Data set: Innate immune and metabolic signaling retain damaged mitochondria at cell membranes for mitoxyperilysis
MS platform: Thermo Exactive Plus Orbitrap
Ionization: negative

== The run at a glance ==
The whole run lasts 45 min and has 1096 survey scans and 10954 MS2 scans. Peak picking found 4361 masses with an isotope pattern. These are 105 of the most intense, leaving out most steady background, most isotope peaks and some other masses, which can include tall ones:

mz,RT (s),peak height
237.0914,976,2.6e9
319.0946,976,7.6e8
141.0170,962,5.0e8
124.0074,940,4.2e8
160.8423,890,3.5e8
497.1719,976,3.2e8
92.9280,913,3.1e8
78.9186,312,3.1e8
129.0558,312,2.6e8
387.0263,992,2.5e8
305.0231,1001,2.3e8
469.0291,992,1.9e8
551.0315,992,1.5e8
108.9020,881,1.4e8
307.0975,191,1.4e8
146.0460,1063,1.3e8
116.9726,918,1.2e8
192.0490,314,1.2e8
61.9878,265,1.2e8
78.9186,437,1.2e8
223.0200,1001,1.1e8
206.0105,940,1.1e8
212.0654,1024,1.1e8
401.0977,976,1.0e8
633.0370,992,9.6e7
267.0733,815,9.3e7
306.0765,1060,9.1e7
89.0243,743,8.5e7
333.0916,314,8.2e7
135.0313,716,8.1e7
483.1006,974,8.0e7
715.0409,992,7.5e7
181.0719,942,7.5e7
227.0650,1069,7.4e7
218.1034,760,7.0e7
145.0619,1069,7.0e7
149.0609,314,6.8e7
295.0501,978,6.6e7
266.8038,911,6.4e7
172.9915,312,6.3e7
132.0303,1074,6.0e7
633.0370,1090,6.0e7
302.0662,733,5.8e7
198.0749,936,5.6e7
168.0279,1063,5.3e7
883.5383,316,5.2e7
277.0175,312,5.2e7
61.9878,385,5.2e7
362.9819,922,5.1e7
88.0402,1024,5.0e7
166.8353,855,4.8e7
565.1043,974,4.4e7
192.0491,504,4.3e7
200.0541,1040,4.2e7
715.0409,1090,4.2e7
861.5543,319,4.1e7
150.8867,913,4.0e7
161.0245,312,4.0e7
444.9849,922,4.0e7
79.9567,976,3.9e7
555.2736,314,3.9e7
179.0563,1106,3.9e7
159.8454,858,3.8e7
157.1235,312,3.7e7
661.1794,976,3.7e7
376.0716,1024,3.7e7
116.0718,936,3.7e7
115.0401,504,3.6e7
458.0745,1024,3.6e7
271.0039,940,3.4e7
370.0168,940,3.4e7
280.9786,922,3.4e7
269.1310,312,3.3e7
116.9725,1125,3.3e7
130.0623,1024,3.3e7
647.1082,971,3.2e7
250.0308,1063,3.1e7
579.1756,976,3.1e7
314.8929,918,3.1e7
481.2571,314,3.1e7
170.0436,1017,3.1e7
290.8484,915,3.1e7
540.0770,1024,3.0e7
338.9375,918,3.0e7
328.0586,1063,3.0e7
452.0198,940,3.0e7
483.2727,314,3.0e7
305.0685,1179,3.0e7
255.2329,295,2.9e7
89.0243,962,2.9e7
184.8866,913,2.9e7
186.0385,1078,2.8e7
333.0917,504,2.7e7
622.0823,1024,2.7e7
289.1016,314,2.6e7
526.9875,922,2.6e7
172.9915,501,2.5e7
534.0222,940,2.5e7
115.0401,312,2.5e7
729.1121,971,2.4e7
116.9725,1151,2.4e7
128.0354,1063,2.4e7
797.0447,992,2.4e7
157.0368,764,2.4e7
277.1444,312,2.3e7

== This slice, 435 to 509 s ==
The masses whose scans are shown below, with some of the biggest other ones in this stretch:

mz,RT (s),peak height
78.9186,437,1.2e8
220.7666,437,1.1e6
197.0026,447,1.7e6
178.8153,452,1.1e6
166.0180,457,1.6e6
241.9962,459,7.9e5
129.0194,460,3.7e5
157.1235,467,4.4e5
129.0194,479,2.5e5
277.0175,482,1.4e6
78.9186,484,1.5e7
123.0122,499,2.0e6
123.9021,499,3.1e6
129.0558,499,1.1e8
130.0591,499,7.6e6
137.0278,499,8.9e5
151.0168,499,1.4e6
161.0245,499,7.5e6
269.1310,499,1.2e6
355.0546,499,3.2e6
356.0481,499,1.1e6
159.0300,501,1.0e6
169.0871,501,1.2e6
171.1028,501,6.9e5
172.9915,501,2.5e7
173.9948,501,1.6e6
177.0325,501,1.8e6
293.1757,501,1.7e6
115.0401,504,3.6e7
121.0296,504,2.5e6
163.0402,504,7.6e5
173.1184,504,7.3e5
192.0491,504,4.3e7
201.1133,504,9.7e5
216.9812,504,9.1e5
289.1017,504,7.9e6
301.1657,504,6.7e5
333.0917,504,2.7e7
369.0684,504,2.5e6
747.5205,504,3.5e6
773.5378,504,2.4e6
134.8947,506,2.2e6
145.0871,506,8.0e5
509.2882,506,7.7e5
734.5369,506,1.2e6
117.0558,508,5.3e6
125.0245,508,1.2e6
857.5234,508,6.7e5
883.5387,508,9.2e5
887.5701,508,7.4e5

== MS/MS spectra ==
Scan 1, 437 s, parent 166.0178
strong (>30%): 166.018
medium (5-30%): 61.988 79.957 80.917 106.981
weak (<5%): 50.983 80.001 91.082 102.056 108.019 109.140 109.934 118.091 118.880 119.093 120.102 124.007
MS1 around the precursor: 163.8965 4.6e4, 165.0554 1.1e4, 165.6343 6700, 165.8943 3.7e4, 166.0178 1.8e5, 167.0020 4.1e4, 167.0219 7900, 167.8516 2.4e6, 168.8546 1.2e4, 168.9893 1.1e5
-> Reads as inorganic or metal-containing ion. Estimated probability 0.80.

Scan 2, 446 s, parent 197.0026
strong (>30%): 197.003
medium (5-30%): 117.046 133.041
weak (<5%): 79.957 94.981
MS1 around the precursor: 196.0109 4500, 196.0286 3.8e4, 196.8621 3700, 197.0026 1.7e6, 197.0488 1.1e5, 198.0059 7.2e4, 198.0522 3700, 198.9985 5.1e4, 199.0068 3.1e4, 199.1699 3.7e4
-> Ion C7H5N2O3S-, likely [M-H]- of C7H6N2O3S; structure open. Estimated probability 1.00.
Structure candidates for C7H6N2O3S [M-H]-, most likely first:
1H-benzimidazole-2-sulfonic acid, O=S(=O)(O)c1nc2ccccc2[nH]1 (0.07)
3H-benzimidazole-5-sulfonic acid, O=S(=O)(O)c1ccc2nc[nH]c2c1 (0.07)
none of these (0.86)
Peaks:
117.046 C7H5N2- (loss of SO3)
133.041 C7H5N2O- (loss of O2S)
197.003 C7H5N2O3S- precursor

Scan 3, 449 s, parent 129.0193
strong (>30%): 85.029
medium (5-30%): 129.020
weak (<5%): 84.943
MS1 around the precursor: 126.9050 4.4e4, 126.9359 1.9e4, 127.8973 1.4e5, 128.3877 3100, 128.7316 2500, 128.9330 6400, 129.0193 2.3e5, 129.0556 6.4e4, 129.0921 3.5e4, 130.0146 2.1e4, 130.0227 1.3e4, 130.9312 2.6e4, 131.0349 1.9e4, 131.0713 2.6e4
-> Ion C5H5O4-, likely [M-H]- of C5H6O4; structure open. Estimated probability 0.99.
Structure candidates for C5H6O4 [M-H]-, most likely first:
Itaconic acid, C=C(CC(=O)O)C(=O)O (0.29)
2-(4-oxooxetan-2-yl)acetic acid, O=C(O)CC1CC(=O)O1 (0.04)
O=C1CCC(C(=O)O)O1 (0.03)
none of these (0.64)
Peaks:
85.029 C4H5O2- (loss of CO2)
129.020 C5H5O4- precursor

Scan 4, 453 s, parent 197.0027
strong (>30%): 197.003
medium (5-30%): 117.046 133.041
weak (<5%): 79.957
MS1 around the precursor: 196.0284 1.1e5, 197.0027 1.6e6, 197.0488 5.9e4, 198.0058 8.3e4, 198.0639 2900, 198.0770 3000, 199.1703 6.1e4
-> Ion C7H5N2O3S-, likely [M-H]- of C7H6N2O3S; structure open. Estimated probability 1.00.
Structure candidates for C7H6N2O3S [M-H]-, most likely first:
1H-benzimidazole-2-sulfonic acid, O=S(=O)(O)c1nc2ccccc2[nH]1 (0.07)
3H-benzimidazole-5-sulfonic acid, O=S(=O)(O)c1ccc2nc[nH]c2c1 (0.07)
none of these (0.86)
Peaks:
117.046 C7H5N2- (loss of SO3)
133.041 C7H5N2O- (loss of O2S)
197.003 C7H5N2O3S- precursor

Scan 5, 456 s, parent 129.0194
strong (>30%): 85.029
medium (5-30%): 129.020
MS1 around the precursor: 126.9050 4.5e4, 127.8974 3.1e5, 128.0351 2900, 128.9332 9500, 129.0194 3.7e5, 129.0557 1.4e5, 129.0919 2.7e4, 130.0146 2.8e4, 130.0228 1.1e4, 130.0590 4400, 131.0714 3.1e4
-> Ion C5H5O4-, likely [M-H]- of C5H6O4; structure open. Estimated probability 0.99.
Structure candidates for C5H6O4 [M-H]-, most likely first:
Itaconic acid, C=C(CC(=O)O)C(=O)O (0.20)
3-hydroxy-4-oxopent-2-enoic acid, CC(=O)C(O)=CC(=O)O (0.04)
none of these (0.76)
Peaks:
85.029 C4H5O2- (loss of CO2)
129.020 C5H5O4- precursor

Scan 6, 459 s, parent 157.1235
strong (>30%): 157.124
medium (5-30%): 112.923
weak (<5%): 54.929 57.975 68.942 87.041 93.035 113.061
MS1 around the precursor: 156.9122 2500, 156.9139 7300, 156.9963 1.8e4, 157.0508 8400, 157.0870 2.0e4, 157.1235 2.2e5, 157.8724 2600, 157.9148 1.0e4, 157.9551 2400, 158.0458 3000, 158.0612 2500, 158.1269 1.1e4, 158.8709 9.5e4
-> Ion C9H17O2-, likely [M-H]- of C9H18O2; structure open.

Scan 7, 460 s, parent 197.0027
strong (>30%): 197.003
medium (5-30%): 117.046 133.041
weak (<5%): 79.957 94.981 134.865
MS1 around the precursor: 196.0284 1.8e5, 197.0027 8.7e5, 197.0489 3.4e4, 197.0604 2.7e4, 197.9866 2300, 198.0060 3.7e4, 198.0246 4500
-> Ion C7H5N2O3S-, likely [M-H]- of C7H6N2O3S; structure open. Estimated probability 1.00.
Structure candidates for C7H6N2O3S [M-H]-, most likely first:
1H-benzimidazole-2-sulfonic acid, O=S(=O)(O)c1nc2ccccc2[nH]1 (0.07)
3H-benzimidazole-5-sulfonic acid, O=S(=O)(O)c1ccc2nc[nH]c2c1 (0.07)
none of these (0.86)
Peaks:
117.046 C7H5N2- (loss of SO3)
133.041 C7H5N2O- (loss of O2S)
197.003 C7H5N2O3S- precursor

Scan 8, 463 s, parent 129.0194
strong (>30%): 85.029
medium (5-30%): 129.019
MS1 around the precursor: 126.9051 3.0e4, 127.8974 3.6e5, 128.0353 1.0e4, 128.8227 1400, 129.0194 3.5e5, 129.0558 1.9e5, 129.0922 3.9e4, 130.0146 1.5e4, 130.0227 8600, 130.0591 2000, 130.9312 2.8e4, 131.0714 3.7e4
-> Ion C5H5O4-, likely [M-H]- of C5H6O4; structure open. Estimated probability 0.76.
Structure candidates for C5H6O4 [M-H]-, most likely first:
Itaconic acid, C=C(CC(=O)O)C(=O)O (0.11)
2-(4-oxooxetan-2-yl)acetic acid, O=C(O)CC1CC(=O)O1 (0.04)
3-acetyloxirane-2-carboxylic acid, CC(=O)C1OC1C(=O)O (0.03)
none of these (0.82)
Peaks:
85.029 C4H5O2- (loss of CO2)
129.019 C5H5O4- precursor

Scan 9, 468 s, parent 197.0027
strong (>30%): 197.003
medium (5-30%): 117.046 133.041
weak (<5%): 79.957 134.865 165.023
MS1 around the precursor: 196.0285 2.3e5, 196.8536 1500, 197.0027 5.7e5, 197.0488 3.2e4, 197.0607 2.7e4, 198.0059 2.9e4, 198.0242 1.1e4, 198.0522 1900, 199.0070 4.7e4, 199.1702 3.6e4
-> Ion C7H5N2O3S-, likely [M-H]- of C7H6N2O3S; structure open. Estimated probability 1.00.
Structure candidates for C7H6N2O3S [M-H]-, most likely first:
1H-benzimidazole-2-sulfonic acid, O=S(=O)(O)c1nc2ccccc2[nH]1 (0.07)
3H-benzimidazole-5-sulfonic acid, O=S(=O)(O)c1ccc2nc[nH]c2c1 (0.07)
none of these (0.86)
Peaks:
117.046 C7H5N2- (loss of SO3)
133.041 C7H5N2O- (loss of O2S)
197.003 C7H5N2O3S- precursor

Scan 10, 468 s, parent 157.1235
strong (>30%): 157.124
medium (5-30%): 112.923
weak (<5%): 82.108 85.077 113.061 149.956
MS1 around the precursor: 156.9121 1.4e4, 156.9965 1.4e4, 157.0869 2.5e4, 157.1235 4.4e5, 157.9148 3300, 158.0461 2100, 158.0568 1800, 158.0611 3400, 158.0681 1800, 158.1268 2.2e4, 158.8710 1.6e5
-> Tentative composition C9H17O2-.

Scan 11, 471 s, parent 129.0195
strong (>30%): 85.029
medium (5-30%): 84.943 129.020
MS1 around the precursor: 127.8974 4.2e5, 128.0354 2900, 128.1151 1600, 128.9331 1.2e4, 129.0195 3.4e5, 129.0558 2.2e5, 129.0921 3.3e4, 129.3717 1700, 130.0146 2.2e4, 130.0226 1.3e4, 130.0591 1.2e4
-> Ion C5H5O4-, likely [M-H]- of C5H6O4; structure open. This scan alone may not settle the call. Estimated probability 0.71.
Structure candidates for C5H6O4 [M-H]-, most likely first:
Itaconic acid, C=C(CC(=O)O)C(=O)O (0.10)
2-(4-oxooxetan-2-yl)acetic acid, O=C(O)CC1CC(=O)O1 (0.04)
3-acetyloxirane-2-carboxylic acid, CC(=O)C1OC1C(=O)O (0.03)
none of these (0.83)
Peaks:
85.029 C4H5O2- (loss of CO2)
129.020 C5H5O4- precursor

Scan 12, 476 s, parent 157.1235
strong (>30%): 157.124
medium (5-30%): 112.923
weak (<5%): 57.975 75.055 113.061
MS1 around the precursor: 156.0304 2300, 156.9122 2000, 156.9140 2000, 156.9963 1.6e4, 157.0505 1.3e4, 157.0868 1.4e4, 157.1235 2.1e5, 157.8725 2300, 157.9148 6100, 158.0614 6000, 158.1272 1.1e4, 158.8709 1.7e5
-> Ion C9H17O2-, likely [M-H]- of C9H18O2; structure open.

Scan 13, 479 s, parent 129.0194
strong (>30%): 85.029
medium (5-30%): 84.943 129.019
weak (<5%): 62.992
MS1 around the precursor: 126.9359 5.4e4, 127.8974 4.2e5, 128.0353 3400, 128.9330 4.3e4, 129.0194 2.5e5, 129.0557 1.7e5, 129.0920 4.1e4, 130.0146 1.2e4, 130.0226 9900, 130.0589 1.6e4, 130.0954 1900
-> Ion C5H5O4-, likely [M-H]- of C5H6O4; structure open. Estimated probability 0.84. The spectrum may be mixed.
Structure candidates for C5H6O4 [M-H]-, most likely first:
Itaconic acid, C=C(CC(=O)O)C(=O)O (0.12)
none of these (0.88)
Peaks:
85.029 C4H5O2- (loss of CO2)
129.019 C5H5O4- precursor

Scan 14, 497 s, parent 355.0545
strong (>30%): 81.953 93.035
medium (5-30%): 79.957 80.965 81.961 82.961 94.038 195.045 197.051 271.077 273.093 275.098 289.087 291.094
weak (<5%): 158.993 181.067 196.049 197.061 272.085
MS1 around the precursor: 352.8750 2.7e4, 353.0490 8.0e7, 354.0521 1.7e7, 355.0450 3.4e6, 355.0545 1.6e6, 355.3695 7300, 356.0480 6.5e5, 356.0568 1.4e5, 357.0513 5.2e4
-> Small ions: 93.035 C6H5O-. Possible markers: 93.035 (phenolate). No confident formula. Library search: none. The spectrum may be mixed.

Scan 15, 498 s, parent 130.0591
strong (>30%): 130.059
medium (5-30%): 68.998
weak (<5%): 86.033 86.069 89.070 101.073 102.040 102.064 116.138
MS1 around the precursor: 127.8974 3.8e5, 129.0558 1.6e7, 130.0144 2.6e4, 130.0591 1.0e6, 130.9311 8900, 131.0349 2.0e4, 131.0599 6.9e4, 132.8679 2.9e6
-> Ion C6H9O3-, likely [M-H]- of C6H10O3; structure open. What was isolated is the M+1 isotope of that ion. Estimated probability 0.82.

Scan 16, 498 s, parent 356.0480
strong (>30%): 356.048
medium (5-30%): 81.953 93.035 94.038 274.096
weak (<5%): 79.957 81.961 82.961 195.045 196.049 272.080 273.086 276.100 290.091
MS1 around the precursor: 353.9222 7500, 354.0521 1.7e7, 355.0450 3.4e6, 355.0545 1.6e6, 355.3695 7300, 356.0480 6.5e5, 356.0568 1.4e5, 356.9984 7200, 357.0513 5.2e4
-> Small ions: 93.035 C6H5O-. Possible markers: 93.035 (phenolate). Tentative formulas, best first: C14H15ClN3O4S-, score 0.47. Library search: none.

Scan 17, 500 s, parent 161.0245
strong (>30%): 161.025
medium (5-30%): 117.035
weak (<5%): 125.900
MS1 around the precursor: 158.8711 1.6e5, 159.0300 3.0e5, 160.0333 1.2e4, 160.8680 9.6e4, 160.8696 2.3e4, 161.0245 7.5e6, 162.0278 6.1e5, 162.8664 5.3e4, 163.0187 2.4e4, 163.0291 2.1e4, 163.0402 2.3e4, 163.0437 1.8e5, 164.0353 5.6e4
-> [M-H]- of C9H6O3; best candidate, uncertain: 4-Hydroxycoumarin, O=c1cc(O)c2ccccc2o1. Estimated probability 0.53.
Structure candidates for C9H6O3 [M-H]-, most likely first:
4-Hydroxycoumarin, O=c1cc(O)c2ccccc2o1 (0.53)
none of these (0.47)
Peaks:
117.035 C8H5O- (loss of CO2)
161.025 C9H5O3- precursor

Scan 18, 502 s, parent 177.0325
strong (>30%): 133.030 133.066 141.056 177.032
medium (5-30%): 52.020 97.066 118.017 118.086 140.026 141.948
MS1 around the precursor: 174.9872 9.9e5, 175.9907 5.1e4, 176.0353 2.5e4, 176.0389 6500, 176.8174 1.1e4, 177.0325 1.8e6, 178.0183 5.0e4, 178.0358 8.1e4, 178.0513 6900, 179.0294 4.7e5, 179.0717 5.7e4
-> Precursor loses HCl to 141.056, HPO3 to 97.066. Small ions: 141.056 C7H9O3-, 97.066 C6H9O-. No confident formula. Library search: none.

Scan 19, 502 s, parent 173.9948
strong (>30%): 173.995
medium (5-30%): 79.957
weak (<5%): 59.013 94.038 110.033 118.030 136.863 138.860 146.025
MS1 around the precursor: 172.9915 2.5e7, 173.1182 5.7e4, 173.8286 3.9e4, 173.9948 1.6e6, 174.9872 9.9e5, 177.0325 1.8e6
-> Composition C6H5O4S-; not identified further. What was isolated is the M+1 isotope of that ion.

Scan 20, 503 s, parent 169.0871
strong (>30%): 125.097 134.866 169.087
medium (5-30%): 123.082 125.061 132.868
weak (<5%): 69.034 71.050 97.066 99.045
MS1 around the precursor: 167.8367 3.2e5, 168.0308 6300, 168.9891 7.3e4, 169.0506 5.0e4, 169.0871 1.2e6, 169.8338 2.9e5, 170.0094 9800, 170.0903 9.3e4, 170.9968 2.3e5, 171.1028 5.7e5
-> Tentative composition C9H13O3-. This spectrum alone may not be enough to confirm it.

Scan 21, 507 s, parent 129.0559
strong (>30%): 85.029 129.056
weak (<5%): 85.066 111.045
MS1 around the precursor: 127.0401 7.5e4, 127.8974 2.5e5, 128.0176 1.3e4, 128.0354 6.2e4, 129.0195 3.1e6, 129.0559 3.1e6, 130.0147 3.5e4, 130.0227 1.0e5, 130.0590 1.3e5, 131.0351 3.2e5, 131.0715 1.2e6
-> Composition C6H9O3-; not identified further. Estimated probability 1.00.
Peaks:
85.029 C4H5O2- (loss of C2H4O)
111.045 C6H7O2- (loss of H2O)
129.056 C6H9O3- precursor

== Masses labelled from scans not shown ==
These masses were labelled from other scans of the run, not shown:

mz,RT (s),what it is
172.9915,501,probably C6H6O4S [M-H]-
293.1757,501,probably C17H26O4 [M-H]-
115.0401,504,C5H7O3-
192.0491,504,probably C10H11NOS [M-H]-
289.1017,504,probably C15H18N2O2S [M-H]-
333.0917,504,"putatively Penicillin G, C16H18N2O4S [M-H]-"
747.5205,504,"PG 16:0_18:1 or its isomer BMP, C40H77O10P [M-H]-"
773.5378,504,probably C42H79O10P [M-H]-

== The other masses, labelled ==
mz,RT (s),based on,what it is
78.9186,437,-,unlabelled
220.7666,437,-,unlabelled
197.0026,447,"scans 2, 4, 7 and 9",probably C7H6N2O3S [M-H]-
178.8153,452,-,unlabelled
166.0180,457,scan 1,probably an inorganic or metal-containing ion
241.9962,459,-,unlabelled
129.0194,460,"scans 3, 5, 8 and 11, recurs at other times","probably C5H6O4 [M-H]- (perhaps background, or a peak's tail)"
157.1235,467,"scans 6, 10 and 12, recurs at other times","probably C9H18O2 [M-H]- (perhaps background, or a peak's tail)"
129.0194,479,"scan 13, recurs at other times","probably C5H6O4 [M-H]- (the spectrum may be mixed) (perhaps background, or a peak's tail)"
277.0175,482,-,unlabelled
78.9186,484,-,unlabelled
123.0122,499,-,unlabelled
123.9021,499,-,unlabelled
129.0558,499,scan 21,C6H9O3-
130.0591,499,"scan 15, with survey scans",probably an isotope peak of 129.0558
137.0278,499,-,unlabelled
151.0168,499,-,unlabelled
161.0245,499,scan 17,"tentatively 4-Hydroxycoumarin, C9H6O3 [M-H]-"
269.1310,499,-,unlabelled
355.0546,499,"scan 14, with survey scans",probably an isotope peak of 353.0491
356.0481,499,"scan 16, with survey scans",probably an isotope peak of 353.0491
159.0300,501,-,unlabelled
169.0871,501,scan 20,tentatively C9H13O3-
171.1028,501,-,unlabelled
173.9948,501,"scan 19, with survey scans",probably an isotope peak of 172.9915
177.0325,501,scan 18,unlabelled
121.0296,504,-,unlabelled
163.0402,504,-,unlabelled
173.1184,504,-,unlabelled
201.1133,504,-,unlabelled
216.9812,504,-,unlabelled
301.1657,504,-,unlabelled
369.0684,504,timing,probably [M+Cl]- of the molecule that gives 333.0917 (putatively Penicillin G)
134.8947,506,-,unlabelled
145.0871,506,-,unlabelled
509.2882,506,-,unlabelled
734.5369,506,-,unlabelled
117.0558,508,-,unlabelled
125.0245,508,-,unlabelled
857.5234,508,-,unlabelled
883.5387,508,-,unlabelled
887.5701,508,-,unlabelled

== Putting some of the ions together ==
- At 504 s, 2 masses probably come from one molecule, putatively Penicillin G (C16H18N2O4S): 333.0917 [M-H]- and 369.0684 [M+Cl]-.